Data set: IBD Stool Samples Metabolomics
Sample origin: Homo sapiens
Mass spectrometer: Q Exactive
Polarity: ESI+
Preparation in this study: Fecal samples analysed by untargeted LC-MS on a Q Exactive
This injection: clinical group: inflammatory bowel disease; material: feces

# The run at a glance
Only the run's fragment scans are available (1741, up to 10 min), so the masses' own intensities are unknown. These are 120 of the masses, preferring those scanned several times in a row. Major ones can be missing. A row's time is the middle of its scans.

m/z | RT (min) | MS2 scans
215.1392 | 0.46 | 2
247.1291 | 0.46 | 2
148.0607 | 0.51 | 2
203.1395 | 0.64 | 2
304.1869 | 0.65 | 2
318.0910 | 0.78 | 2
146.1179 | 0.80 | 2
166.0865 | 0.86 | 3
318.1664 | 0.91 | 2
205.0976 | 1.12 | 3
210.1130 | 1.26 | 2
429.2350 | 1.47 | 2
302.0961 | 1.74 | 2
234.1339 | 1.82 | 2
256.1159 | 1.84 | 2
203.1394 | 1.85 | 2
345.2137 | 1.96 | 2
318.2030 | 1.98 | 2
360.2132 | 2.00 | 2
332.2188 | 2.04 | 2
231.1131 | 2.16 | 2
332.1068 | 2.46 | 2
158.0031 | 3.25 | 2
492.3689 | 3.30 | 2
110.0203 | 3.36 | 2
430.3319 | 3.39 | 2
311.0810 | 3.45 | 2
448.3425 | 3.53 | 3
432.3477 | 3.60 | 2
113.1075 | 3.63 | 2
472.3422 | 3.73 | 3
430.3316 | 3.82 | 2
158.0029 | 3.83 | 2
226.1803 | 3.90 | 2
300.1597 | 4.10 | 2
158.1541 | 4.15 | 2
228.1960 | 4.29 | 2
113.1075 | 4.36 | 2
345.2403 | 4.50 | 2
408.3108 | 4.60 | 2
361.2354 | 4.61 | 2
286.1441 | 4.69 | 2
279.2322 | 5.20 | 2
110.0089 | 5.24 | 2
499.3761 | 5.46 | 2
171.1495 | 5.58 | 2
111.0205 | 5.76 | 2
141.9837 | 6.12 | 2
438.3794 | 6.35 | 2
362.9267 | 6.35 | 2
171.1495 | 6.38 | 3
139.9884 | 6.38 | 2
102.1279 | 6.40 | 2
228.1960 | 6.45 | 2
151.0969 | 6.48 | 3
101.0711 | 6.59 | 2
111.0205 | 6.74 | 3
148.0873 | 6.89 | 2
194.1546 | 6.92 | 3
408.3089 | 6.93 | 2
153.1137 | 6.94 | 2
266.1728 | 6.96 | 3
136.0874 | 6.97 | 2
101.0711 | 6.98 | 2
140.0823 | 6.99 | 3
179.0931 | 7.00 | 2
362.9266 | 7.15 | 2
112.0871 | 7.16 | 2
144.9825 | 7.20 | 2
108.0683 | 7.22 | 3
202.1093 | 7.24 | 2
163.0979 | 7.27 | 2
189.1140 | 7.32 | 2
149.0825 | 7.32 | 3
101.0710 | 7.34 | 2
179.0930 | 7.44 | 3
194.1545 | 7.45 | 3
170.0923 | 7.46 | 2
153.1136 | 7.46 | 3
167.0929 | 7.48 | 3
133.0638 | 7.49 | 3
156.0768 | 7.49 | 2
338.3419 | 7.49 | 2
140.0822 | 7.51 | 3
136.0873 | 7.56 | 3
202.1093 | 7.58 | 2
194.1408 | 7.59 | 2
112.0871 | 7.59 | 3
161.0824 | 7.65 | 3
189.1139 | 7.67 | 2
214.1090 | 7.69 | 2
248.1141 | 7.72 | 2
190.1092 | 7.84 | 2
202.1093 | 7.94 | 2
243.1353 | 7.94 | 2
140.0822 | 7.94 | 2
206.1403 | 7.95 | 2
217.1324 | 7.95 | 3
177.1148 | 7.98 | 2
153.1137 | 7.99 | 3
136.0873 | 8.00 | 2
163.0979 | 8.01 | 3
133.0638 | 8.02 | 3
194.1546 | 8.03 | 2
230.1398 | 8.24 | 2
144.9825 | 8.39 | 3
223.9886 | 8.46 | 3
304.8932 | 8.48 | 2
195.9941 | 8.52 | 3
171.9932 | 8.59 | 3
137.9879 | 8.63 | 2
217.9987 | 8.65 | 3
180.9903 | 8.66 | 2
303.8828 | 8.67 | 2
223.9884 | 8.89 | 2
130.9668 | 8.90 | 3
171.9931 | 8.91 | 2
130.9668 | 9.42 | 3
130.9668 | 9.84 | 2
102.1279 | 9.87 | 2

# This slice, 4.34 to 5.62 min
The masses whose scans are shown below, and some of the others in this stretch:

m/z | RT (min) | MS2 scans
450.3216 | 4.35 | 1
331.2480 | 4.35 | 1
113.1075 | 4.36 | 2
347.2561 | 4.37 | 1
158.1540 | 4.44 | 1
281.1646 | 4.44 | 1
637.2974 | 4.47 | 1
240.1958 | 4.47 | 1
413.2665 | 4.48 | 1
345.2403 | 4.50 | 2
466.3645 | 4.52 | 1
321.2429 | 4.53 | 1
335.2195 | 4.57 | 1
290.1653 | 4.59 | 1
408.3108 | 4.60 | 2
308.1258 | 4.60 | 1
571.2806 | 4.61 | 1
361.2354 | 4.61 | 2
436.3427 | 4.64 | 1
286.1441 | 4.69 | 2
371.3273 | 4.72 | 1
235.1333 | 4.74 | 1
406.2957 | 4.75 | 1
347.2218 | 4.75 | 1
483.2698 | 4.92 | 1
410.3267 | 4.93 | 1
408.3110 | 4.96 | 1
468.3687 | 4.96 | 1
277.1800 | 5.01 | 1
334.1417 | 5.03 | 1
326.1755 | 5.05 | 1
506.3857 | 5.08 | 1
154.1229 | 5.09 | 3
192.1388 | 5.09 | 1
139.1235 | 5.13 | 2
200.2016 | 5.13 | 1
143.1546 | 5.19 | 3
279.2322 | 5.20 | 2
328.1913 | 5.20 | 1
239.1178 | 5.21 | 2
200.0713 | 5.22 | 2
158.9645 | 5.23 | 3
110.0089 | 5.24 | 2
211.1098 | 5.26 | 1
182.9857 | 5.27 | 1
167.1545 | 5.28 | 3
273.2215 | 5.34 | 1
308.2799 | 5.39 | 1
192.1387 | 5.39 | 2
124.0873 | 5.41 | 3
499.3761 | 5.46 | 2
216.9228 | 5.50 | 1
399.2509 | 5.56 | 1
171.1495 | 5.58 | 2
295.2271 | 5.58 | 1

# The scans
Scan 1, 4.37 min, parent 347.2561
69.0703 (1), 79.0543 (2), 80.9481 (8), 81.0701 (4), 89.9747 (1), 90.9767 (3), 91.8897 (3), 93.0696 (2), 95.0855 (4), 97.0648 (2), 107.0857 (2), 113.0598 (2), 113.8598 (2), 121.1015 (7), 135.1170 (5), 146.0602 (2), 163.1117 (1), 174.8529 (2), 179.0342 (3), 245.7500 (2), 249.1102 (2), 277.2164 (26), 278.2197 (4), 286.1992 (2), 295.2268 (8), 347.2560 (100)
By mass alone: 163.1117 C11H15O+, 135.1170 C10H15+, 121.1015 C9H13+, 113.0598 C6H9O2+, 107.0857 C8H11+, 97.0648 C6H9O+, 95.0855 C7H11+, 93.0696 C7H9+, 81.0701 C6H9+, 79.0543 C6H7+, 69.0703 C5H9+. No formula scored well. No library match.

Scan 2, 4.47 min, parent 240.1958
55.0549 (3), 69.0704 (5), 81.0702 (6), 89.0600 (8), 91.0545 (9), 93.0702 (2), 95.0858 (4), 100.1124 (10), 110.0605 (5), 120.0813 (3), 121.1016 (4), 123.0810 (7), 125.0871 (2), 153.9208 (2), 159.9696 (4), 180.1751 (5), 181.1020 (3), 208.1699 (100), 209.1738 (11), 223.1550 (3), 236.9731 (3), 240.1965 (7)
Ion C14H26NO2+, likely [M+H]+ of C14H25NO2; structure open. Confidence 0.84.
Assigned peaks: 240.1965 C14H26NO2+ (precursor); 208.1699 C13H22NO+ (CH4O lost); 180.1751 C12H22N+ (C2H4O2 lost); 123.0810 C8H11O+ (C6H15NO lost); 121.1016 C9H13+ (C5H13NO2 lost); 110.0605 C6H8NO+ (C8H18O lost); 100.1124 C6H14N+ (C8H12O2 lost); 91.0545 C7H7+; 81.0702 C6H9+ (C8H17NO2 lost); 69.0704 C5H9+ (C9H17NO2 lost)

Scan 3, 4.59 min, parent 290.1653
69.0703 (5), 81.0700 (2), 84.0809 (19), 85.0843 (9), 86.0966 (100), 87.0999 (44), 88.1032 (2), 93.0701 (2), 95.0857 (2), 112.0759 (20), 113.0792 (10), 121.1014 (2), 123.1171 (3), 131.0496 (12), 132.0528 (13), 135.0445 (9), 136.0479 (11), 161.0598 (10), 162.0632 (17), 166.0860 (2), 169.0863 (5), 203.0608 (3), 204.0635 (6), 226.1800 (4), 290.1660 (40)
By mass alone: 86.0966 C5H12N+, 84.0809 C5H10N+. Often a marker: 86.0966 (leucine or isoleucine immonium), 84.0809 (lysine or pipecolate immonium); isomers are possible. No formula scored well. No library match.

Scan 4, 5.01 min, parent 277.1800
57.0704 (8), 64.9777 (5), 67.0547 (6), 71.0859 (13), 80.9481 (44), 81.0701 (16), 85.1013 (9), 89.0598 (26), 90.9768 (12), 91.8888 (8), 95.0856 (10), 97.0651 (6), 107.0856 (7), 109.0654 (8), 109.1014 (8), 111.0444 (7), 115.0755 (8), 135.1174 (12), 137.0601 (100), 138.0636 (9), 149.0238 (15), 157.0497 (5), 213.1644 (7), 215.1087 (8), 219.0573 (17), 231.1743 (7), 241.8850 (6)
[M+H]+ of C17H24O3; a weak lead is shogaol, CCCCCC=CC(=O)CCc1ccc(O)c(OC)c1 or something close to it. Confidence 0.59.
Assigned peaks: 231.1743 C16H23O+ (CH2O2 lost); 213.1644 C16H21+ (CH2O2 + H2O lost); 149.0238 C8H5O3+ (C9H20 lost); 137.0601 C8H9O2+ (C9H16O lost); 135.1174 C10H15+ (C7H10O3 lost); 115.0755 C6H11O2+ (C11H14O lost); 111.0444 C6H7O2+ (C11H18O lost); 109.1014 C8H13+ (C9H12O3 lost); 109.0654 C7H9O+ (C10H16O2 lost); 107.0856 C8H11+ (C9H14O3 lost); 97.0651 C6H9O+ (C11H16O2 lost); 95.0856 C7H11+ (C10H14O3 lost); 85.1013 C6H13+ (C11H12O3 lost); 81.0701 C6H9+ (C11H16O3 lost); 71.0859 C5H11+; 67.0547 C5H7+; 57.0704 C4H9+
Possible structures for C17H24O3 [M+H]+ (probability): shogaol, CCCCCC=CC(=O)CCc1ccc(O)c(OC)c1 (0.21); 2-(4-hydroxyphenyl)ethenyl nonanoate, CCCCCCCCC(=O)OC=Cc1ccc(O)cc1 (0.05); other (0.74)

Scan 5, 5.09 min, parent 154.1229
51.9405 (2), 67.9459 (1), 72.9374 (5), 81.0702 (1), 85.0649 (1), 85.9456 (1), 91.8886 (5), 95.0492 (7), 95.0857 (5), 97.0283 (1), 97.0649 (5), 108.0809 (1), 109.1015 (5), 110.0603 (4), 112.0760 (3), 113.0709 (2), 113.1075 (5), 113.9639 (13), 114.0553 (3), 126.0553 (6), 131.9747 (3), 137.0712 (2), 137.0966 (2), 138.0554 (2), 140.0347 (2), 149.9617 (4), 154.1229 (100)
Ion C9H16NO+, likely [M+H]+ of C9H15NO; structure open.

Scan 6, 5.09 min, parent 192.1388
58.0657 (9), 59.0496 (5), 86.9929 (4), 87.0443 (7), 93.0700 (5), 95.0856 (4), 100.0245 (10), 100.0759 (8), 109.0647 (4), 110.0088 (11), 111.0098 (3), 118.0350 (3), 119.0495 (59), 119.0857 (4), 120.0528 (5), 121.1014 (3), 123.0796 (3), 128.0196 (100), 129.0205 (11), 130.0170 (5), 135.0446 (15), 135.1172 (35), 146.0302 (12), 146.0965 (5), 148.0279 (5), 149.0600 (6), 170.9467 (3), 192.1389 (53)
Tentative composition C12H18NO+. Some main peaks are unassigned, so the spectrum may be mixed.

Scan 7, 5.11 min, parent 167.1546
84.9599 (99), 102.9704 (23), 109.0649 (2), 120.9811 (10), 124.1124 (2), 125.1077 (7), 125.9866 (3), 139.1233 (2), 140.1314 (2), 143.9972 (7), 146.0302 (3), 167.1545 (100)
Tentative composition C10H19N2+. This spectrum alone may not be enough to confirm it. Some main peaks are unassigned, so the spectrum may be mixed.

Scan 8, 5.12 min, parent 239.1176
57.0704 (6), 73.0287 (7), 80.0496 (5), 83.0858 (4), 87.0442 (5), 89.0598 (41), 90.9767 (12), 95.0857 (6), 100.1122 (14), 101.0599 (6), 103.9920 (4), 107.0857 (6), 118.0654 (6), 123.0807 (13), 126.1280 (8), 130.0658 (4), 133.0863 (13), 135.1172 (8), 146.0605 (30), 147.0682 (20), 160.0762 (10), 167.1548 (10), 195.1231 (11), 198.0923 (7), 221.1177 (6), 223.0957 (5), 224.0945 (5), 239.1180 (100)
Tentative composition C15H15N2O+. This scan alone may not settle the call.

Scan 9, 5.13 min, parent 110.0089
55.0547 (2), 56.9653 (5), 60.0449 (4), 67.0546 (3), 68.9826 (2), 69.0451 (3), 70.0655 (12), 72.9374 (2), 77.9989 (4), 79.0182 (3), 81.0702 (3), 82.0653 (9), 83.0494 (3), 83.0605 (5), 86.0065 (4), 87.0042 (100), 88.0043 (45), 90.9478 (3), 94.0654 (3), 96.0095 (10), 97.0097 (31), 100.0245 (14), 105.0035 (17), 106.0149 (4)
Reads as magnesium adduct ion (MgC3H4NO2+). Confidence 0.94.

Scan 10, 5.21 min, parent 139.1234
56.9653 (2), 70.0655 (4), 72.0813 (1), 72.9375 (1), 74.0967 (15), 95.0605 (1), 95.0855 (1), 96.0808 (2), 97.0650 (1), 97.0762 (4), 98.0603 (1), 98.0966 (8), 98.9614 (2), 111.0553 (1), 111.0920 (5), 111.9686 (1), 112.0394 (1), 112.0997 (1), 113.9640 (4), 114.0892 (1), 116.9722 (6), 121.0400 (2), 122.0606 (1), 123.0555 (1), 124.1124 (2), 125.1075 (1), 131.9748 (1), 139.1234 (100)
Tentative composition C8H15N2+. This spectrum alone may not be enough to confirm it. Confidence 0.73.
Assigned peaks: 139.1234 C8H15N2+ (precursor); 125.1075 C7H13N2+ (CH2 lost); 111.0920 C6H11N2+ (C2H4 lost); 98.0966 C6H12N+ (C2H3N lost); 97.0762 C5H9N2+ (C3H6 lost); 96.0808 C6H10N+ (C2H5N lost); 95.0855 C7H11+ (CH4N2 lost); 95.0605 C5H7N2+ (C3H8 lost); 74.0967 C4H12N+ (C4H3N lost); 72.0813 C4H10N+ (C4H5N lost); 70.0655 C4H8N+ (C4H7N lost)

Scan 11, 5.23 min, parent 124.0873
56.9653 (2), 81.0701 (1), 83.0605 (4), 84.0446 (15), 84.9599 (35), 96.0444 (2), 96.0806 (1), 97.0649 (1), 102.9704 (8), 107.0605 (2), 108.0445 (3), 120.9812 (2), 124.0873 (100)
Tentative composition C6H10N3+. This spectrum alone may not be enough to confirm it.

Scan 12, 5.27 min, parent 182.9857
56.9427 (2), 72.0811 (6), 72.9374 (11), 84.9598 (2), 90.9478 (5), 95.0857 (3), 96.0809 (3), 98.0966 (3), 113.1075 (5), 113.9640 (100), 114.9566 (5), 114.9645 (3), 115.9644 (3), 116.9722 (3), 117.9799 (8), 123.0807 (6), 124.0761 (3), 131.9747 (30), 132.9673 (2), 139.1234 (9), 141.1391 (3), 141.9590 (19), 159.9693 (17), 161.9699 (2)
Likely inorganic or metal-containing ion. Confidence 0.80.

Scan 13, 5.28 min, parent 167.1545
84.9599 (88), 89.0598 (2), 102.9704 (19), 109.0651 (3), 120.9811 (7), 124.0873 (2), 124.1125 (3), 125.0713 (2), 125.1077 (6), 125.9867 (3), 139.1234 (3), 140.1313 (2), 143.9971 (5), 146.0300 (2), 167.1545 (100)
Tentative composition C10H19N2+. This spectrum alone may not be enough to confirm it. Some main peaks are unassigned, so the spectrum may be mixed.

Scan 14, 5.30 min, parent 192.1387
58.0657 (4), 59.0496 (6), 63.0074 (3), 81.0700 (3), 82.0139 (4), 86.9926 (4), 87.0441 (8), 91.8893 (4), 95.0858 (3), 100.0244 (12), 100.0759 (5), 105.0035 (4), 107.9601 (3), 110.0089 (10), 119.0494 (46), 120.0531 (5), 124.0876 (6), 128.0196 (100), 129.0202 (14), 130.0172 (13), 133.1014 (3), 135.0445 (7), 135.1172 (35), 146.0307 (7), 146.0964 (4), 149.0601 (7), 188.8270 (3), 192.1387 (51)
Tentative composition C12H18NO+. Some main peaks are unassigned, so the spectrum may be mixed.

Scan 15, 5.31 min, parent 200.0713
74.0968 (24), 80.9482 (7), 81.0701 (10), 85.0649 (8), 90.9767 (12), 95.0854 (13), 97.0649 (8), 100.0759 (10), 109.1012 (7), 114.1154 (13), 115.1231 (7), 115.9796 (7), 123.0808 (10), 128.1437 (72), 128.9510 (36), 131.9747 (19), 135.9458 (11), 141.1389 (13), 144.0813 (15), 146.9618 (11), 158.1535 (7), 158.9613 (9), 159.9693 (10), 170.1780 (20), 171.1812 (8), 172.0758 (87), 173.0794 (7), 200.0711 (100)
Neutral losses: CO to 172.0758. By mass alone: 144.0813 C10H10N+, 123.0808 C8H11O+. No formula scored well. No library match.

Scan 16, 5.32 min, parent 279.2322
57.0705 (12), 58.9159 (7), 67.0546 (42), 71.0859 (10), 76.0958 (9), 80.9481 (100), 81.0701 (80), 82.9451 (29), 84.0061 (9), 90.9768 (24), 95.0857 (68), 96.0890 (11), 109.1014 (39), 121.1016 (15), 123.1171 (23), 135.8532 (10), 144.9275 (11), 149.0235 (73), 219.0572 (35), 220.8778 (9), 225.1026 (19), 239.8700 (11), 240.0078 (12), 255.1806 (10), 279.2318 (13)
The ion is C18H31O2+. This scan alone may not settle the call.

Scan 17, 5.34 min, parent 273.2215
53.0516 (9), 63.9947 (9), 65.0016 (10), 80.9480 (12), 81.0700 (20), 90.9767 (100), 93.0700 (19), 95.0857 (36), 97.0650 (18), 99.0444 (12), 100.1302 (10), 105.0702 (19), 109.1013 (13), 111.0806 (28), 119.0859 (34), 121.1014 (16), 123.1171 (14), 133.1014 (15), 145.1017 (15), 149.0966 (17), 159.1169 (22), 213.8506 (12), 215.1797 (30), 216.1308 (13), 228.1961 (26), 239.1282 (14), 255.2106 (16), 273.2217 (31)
The ion is C19H29O+. Confidence 0.97.
Assigned peaks: 273.2217 C19H29O+ (precursor); 255.2106 C19H27+ (H2O lost); 215.1797 C16H23+ (C3H6O lost); 159.1169 C12H15+ (C7H14O lost); 149.0966 C10H13O+ (C9H16 lost); 145.1017 C11H13+ (C8H16O lost); 133.1014 C10H13+ (C9H16O lost); 123.1171 C9H15+ (C10H14O lost); 121.1014 C9H13+ (C10H16O lost); 119.0859 C9H11+ (C10H18O lost); 111.0806 C7H11O+ (C12H18 lost); 109.1013 C8H13+ (C11H16O lost); 105.0702 C8H9+ (C11H20O lost); 97.0650 C6H9O+ (C13H20 lost); 95.0857 C7H11+ (C12H18O lost); 93.0700 C7H9+ (C12H20O lost); 81.0700 C6H9+ (C13H20O lost); 65.0016 C4HO+
Possible structures for C19H28O [M+H]+ (probability): CC12CCC3C(CCC4CCCCC43C)C1=CCC2=O (0.18); CC12CCC3C(CCC4CCCCC43C)C1=CC(=O)C2 (in silico) (0.05); CC(C=CC1=C(C)CCCC1(C)C)=CC=CC(C)C=O (0.04); other (0.73)

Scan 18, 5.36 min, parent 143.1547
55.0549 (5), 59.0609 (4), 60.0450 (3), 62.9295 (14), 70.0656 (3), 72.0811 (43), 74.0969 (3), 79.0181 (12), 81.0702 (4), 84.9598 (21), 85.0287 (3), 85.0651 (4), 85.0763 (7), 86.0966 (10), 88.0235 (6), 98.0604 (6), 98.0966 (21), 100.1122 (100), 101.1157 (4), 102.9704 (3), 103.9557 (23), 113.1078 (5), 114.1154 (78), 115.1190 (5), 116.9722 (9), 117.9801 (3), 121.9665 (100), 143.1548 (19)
Ion C8H19N2+, likely [M+H]+ of C8H18N2; structure open. Confidence 0.80.
Assigned peaks: 143.1548 C8H19N2+ (precursor); 113.1078 C6H13N2+ (C2H6 lost); 100.1122 C6H14N+ (C2H5N lost); 98.0966 C6H12N+ (C2H7N lost); 86.0966 C5H12N+ (C3H7N lost); 85.0763 C4H9N2+ (C4H10 lost); 72.0811 C4H10N+ (C4H9N lost); 55.0549 C4H7+ (C4H12N2 lost)

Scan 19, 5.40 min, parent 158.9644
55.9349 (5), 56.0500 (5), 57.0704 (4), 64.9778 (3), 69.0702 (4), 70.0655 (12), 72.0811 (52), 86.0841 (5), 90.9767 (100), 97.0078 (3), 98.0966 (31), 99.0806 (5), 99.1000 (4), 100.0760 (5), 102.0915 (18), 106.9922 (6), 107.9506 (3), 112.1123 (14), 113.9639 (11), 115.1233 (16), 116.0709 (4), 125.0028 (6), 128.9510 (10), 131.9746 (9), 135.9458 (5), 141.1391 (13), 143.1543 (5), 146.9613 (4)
Likely salt cluster ion. This scan alone may not settle the call. Confidence 0.78.

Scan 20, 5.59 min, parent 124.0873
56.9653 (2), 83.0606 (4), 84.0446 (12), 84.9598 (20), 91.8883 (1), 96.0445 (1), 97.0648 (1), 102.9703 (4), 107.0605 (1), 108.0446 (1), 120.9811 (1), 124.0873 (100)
Tentative composition C6H10N3+. This spectrum alone may not be enough to confirm it.

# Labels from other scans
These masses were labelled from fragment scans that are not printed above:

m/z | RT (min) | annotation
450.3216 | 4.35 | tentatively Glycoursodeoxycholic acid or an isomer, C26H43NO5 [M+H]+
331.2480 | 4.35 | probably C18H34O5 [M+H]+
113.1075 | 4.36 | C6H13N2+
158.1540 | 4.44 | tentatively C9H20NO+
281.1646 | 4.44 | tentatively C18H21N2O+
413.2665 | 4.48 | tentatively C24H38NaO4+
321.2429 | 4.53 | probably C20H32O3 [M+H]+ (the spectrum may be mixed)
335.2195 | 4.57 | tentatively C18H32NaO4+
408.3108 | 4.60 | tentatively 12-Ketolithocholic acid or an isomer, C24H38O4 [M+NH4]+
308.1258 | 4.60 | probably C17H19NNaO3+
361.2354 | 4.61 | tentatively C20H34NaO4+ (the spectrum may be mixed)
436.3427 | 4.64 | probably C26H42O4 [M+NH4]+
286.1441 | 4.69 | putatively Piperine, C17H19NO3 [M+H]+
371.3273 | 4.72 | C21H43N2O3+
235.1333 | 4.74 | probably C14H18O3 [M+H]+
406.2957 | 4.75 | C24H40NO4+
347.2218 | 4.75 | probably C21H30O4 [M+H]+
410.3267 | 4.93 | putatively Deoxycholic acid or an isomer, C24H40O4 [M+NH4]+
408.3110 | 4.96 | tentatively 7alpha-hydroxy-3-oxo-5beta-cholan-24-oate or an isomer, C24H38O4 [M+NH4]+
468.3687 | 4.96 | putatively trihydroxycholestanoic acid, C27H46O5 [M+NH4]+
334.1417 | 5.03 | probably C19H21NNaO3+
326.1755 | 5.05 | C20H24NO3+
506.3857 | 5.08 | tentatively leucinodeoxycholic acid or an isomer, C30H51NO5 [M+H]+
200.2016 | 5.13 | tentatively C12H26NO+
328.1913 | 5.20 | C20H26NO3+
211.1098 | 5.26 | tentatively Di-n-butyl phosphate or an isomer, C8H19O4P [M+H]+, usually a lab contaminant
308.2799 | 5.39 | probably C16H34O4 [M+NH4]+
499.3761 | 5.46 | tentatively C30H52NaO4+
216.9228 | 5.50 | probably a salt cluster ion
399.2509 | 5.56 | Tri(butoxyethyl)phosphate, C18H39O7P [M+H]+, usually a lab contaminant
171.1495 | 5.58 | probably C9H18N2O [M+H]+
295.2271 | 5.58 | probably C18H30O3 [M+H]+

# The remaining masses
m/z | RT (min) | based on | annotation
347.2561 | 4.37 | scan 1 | unknown
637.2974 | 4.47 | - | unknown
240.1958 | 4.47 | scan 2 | probably C14H25NO2 [M+H]+
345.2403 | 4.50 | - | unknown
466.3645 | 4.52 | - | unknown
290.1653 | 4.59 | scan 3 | unknown
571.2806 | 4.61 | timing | probably [2M+H]+ of the molecule that gives 286.1441 (putatively Piperine)
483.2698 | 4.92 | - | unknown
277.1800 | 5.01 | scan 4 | tentatively shogaol or an isomer, C17H24O3 [M+H]+
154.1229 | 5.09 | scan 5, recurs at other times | probably C9H15NO [M+H]+ (perhaps background, or a peak's tail)
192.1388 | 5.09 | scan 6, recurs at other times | tentatively C12H18NO+ (the spectrum may be mixed) (perhaps background, or a peak's tail)
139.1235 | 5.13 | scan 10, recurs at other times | tentatively C8H15N2+ (perhaps background, or a peak's tail)
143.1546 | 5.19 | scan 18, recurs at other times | probably C8H18N2 [M+H]+ (perhaps background, or a peak's tail)
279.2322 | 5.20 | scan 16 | probably C18H31O2+
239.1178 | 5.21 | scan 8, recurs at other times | tentatively C15H15N2O+ (perhaps background, or a peak's tail)
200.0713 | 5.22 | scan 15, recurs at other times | unknown (perhaps background, or a peak's tail)
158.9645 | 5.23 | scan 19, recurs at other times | probably a salt cluster ion (perhaps background, or a peak's tail)
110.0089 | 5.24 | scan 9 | probably a magnesium adduct ion
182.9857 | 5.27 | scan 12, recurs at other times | probably an inorganic or metal-containing ion (perhaps background, or a peak's tail)
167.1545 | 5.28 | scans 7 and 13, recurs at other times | tentatively C10H19N2+ (the spectrum may be mixed) (perhaps background, or a peak's tail)
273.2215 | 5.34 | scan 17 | C19H29O+
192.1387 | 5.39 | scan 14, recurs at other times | tentatively C12H18NO+ (the spectrum may be mixed) (perhaps background, or a peak's tail)
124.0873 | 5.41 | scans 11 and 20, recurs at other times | tentatively C6H10N3+ (perhaps background, or a peak's tail)

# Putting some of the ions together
- At 4.69 min, 2 masses probably come from one molecule, putatively Piperine (C17H19NO3): 286.1441 [M+H]+ and 571.2806 [2M+H]+.